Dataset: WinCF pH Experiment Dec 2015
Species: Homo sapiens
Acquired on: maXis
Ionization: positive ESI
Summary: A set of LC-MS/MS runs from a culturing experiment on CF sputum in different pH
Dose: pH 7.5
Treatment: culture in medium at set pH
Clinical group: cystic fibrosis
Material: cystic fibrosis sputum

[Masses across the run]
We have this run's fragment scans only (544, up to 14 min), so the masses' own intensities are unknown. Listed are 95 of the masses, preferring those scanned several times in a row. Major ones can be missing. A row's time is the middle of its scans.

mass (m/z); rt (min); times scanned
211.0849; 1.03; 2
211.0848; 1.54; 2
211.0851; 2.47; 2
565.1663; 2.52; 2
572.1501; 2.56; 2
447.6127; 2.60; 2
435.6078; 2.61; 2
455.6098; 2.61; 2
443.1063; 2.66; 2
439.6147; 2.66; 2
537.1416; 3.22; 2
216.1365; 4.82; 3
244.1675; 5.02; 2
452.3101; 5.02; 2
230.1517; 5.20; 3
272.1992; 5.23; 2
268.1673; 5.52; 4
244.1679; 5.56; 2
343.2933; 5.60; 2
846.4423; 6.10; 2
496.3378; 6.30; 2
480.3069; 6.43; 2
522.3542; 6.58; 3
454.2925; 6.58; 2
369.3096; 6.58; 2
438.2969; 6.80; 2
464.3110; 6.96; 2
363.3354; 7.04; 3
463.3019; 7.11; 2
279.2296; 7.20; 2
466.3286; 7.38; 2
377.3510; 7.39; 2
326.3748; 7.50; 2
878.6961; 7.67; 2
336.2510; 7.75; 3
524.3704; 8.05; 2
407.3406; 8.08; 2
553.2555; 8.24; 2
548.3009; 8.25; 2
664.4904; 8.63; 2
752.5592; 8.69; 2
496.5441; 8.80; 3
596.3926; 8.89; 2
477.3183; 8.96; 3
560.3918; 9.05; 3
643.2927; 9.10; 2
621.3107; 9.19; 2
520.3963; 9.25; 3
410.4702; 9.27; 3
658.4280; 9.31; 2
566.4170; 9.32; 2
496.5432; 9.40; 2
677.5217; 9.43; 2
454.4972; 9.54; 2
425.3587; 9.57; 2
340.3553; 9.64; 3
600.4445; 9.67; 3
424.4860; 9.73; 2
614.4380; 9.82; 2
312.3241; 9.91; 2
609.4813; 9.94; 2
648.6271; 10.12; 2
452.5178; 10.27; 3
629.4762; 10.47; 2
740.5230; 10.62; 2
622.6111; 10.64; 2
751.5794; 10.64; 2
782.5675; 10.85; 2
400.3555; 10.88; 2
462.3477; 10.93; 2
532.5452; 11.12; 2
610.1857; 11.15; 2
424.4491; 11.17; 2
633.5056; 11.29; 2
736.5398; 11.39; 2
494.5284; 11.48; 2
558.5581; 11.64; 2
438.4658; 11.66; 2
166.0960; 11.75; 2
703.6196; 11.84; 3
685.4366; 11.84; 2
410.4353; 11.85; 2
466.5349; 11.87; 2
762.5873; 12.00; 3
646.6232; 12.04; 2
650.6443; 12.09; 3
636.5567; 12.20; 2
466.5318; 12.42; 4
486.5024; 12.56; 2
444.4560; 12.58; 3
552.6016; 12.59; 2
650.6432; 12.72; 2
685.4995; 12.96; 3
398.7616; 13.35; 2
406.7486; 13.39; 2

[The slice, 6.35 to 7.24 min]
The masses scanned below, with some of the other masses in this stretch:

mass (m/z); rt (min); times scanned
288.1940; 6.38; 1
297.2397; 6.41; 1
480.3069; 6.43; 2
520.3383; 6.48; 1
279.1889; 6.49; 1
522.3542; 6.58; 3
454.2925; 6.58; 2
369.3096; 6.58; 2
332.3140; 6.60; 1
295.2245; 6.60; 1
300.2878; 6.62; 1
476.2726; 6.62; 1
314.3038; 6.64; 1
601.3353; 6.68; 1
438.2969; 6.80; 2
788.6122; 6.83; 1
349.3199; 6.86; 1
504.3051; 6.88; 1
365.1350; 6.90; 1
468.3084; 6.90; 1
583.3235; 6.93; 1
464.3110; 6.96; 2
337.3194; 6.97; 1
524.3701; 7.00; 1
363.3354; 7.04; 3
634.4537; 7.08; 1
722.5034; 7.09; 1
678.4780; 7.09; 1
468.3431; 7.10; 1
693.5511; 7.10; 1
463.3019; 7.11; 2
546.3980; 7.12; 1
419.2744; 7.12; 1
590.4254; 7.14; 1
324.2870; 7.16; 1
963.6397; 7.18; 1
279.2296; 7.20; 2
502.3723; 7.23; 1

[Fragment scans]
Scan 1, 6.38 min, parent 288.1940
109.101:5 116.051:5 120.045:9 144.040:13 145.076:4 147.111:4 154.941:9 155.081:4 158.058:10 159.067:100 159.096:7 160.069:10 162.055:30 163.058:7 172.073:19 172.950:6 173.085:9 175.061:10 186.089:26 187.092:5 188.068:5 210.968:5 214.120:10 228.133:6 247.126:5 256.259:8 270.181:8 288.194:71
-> Tentative composition C18H26NO2+. This scan alone may not settle the call. Confidence 0.83.
Peak formulas, by exact mass:
- 288.194 = C18H26NO2+ precursor
- 175.061 = C10H9NO2+•
- 162.055 = C9H8NO2+
- 159.067 = C10H9NO+•
- 109.101 = C8H13+

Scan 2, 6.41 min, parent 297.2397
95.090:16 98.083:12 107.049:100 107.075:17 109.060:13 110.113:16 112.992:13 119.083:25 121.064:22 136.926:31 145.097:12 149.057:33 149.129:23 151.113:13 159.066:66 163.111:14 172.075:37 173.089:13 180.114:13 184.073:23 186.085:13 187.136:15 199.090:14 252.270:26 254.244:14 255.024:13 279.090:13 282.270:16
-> Tentative composition C18H33O3+. Some main peaks are unassigned, so the spectrum may be mixed.

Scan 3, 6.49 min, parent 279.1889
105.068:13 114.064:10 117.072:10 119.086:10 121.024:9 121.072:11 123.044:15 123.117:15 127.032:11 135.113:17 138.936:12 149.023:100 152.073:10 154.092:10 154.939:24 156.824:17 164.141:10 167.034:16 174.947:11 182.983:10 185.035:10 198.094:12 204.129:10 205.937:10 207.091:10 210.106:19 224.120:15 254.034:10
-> Fragments with one fitting formula: 123.117 C9H15+, 119.086 C9H11+. No formula scored well. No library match.

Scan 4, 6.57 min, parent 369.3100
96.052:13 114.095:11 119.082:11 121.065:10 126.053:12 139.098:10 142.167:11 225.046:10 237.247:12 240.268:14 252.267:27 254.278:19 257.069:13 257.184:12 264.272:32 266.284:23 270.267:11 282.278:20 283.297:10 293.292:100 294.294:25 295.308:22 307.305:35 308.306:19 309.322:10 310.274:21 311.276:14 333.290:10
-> Precursor loses 2 H2O to 333.290, C5H7NO3 to 240.268. No formula scored well. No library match.

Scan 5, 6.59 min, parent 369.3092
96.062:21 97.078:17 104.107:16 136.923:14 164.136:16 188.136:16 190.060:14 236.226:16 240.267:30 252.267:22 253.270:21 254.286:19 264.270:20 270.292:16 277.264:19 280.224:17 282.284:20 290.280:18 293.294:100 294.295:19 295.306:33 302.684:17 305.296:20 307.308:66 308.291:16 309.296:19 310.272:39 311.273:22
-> Precursor loses CH2O2 + H2O to 305.296, C5H7NO3 to 240.267. Fragments with one fitting formula: 104.107 C5H14NO+. Often a marker: 104.107 (choline); isomers are possible. Tentative formulas, best first: C21H41N2O3+ 0.46. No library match.

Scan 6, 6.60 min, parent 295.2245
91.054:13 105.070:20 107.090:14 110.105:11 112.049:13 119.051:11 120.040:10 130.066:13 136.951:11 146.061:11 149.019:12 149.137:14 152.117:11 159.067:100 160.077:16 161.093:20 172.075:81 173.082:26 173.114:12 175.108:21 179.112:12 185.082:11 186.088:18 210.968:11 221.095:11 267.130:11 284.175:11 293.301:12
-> Fragments with one fitting formula: 152.117 C8H14N3+, 112.049 C4H6N3O+, 91.054 C7H7+. No formula scored well. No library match.

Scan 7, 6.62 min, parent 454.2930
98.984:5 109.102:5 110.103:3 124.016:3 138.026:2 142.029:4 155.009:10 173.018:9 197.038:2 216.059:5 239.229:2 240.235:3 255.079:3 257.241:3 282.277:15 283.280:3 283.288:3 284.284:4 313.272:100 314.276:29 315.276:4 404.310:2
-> Likely the lipid LPE 16:0 (C21H44NO7P, [M+H]+). Confidence 0.80.
Peak formulas, by exact mass:
- 313.272 = C19H37O3+
- 282.277 = C18H36NO+
- 155.009 = C3H8O5P+
- 98.984 = H4O4P+

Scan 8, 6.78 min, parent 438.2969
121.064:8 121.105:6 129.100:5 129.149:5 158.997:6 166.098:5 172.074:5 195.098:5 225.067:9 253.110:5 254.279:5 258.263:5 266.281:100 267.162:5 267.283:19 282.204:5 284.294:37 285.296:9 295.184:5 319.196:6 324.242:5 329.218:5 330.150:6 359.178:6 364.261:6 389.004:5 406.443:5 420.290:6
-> Ion formula C21H45NO6P+; adduct and structure open.

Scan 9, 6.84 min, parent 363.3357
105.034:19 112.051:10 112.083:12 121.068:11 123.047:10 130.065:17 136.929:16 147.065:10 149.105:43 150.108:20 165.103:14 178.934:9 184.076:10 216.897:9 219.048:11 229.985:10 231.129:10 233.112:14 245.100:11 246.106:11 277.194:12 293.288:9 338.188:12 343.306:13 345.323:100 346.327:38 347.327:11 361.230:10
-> Fragments with one fitting formula: 130.065 C9H8N+. Often a marker: 130.065 (indole methylene); isomers are possible. No formula scored well. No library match.

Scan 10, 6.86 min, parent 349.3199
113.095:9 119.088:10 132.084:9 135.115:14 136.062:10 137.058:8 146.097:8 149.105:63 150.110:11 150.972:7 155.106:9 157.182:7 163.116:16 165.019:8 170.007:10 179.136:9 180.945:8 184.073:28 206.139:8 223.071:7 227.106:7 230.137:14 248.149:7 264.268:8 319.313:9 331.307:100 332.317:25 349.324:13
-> No formula scored well. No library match.

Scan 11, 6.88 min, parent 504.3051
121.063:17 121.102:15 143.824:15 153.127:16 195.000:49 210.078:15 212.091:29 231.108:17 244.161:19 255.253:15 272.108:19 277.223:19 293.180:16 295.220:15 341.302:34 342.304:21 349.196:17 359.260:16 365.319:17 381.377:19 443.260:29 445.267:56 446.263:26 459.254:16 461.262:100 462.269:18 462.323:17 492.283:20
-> Tentatively the lipid LPE 18:0 (C23H48NO7P, [M+Na]+). This scan alone may not settle the call. Confidence 0.59.
Peak formulas, by exact mass:
- 461.262 = C21H43NaO7P+ (C2H5N lost)
- 341.302 = C21H41O3+
- 212.091 = C10H14NO4+
- 153.127 = C10H17O+
- 121.063 = C6H10NaO+

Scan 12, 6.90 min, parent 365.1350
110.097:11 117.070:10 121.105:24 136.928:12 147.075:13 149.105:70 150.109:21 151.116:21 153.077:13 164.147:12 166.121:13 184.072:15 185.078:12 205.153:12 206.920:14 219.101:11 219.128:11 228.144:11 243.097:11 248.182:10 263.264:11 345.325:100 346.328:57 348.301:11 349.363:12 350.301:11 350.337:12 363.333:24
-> Fragments with one fitting formula: 147.075 C5H11N2O3+, 117.070 C9H9+, 110.097 C7H12N+. No formula scored well. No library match.

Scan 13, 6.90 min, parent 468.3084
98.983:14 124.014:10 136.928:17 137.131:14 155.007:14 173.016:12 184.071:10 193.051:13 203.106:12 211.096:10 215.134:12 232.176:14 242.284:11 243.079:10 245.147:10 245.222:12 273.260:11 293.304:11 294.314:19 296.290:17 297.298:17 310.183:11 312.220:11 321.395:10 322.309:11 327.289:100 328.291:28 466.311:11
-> Tentative composition C22H47NO7P+. This scan alone may not settle the call.

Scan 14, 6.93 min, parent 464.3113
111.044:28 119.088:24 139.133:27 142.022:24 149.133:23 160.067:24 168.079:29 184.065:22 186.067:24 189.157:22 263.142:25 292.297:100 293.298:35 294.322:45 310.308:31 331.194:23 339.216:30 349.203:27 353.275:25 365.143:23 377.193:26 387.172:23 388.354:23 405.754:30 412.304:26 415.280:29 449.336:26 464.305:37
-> Tentative composition C23H47NO6P+. This scan alone may not settle the call.

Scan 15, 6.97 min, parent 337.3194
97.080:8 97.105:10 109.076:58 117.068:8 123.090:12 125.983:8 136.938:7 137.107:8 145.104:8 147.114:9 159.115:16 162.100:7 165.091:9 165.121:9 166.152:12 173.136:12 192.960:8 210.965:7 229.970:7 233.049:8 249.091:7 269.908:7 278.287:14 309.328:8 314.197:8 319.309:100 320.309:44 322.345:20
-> Ion formula C21H41N2O+; adduct and structure open. Confidence 0.92.
Peak formulas, by exact mass:
- 319.309 = C21H39N2+ (H2O lost)
- 137.107 = C8H13N2+
- 123.090 = C7H11N2+
- 109.076 = C6H9N2+

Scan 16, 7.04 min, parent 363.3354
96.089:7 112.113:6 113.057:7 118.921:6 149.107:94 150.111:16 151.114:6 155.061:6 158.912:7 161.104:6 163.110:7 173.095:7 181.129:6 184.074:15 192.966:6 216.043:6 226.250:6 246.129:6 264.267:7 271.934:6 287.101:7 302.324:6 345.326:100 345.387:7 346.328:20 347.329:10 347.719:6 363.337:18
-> Tentative composition C23H43N2O+. Confidence 0.81.
Peak formulas, by exact mass:
- 363.337 = C23H43N2O+ precursor
- 345.326 = C23H41N2+ (H2O lost)
- 264.267 = C18H34N+ (C5H9NO lost)
- 173.095 = C12H13O+
- 163.110 = C11H15O+
- 149.107 = C9H13N2+
- 112.113 = C7H14N+

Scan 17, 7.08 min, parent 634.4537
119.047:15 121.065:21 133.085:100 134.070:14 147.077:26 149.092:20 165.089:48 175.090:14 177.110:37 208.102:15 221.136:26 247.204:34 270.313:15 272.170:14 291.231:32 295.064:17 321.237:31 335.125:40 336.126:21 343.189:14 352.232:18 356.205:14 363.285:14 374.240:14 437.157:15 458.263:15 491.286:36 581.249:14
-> Tentative composition C33H64NO10+. This scan alone may not settle the call.

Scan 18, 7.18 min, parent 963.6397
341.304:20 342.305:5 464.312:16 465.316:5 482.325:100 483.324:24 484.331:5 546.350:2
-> Ion formula C46H97N2O14P2+; adduct and structure open. Confidence 0.95. Likely class: Glycerophospholipids.
Peak formulas, by exact mass:
- 341.304 = C21H41O3+

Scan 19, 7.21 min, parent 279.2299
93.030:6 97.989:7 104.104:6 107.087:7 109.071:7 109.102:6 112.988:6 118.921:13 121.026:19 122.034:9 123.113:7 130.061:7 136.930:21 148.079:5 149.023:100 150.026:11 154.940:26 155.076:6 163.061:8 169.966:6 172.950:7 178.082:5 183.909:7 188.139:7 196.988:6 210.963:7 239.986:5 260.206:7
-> Tentative composition C18H31O2+. This scan alone may not settle the call. Some main peaks are unassigned, so the spectrum may be mixed.

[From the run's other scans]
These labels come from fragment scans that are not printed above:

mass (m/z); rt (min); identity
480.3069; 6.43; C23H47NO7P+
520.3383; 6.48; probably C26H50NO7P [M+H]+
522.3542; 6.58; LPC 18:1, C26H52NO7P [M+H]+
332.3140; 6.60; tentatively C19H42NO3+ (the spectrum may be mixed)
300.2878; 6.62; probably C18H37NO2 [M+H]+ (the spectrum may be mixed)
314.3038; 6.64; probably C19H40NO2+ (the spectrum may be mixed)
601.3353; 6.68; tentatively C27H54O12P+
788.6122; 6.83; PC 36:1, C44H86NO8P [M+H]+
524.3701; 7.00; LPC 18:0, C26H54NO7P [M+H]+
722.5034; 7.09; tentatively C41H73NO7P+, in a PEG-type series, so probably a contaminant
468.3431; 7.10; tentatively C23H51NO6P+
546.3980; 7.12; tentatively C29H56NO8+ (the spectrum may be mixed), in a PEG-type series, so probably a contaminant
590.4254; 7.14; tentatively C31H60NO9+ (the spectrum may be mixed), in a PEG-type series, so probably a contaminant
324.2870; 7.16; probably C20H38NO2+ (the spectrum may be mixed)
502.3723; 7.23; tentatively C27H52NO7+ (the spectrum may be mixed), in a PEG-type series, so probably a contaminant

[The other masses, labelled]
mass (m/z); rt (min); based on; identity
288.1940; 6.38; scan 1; tentatively C18H26NO2+
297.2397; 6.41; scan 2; tentatively C18H33O3+ (the spectrum may be mixed)
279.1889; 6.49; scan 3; unknown
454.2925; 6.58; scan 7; likely LPE 16:0, C21H44NO7P [M+H]+
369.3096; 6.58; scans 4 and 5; unknown
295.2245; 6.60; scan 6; unknown
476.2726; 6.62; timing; probably [M+Na]+ of the molecule that gives 454.2925 (likely LPE 16:0)
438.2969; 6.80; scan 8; probably C21H45NO6P+
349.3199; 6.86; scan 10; unknown
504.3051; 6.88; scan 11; tentatively LPE 18:0, C23H48NO7P [M+Na]+
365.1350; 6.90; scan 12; unknown
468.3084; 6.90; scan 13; tentatively C22H47NO7P+
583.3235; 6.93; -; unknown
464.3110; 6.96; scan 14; tentatively C23H47NO6P+
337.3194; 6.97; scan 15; C21H41N2O+
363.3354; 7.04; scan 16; tentatively C23H43N2O+
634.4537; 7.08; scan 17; tentatively C33H64NO10+, in a PEG-type series, so probably a contaminant
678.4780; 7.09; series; likely a PEG-type polymer or detergent, in a series with steps of C2H4O
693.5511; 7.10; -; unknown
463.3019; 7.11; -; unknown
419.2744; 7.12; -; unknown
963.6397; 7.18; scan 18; C46H97N2O14P2+
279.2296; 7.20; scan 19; tentatively C18H31O2+ (the spectrum may be mixed)

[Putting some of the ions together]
- At 6.58 min, 2 masses probably come from one molecule, likely LPE 16:0 (C21H44NO7P): 454.2925 [M+H]+ and 476.2726 [M+Na]+.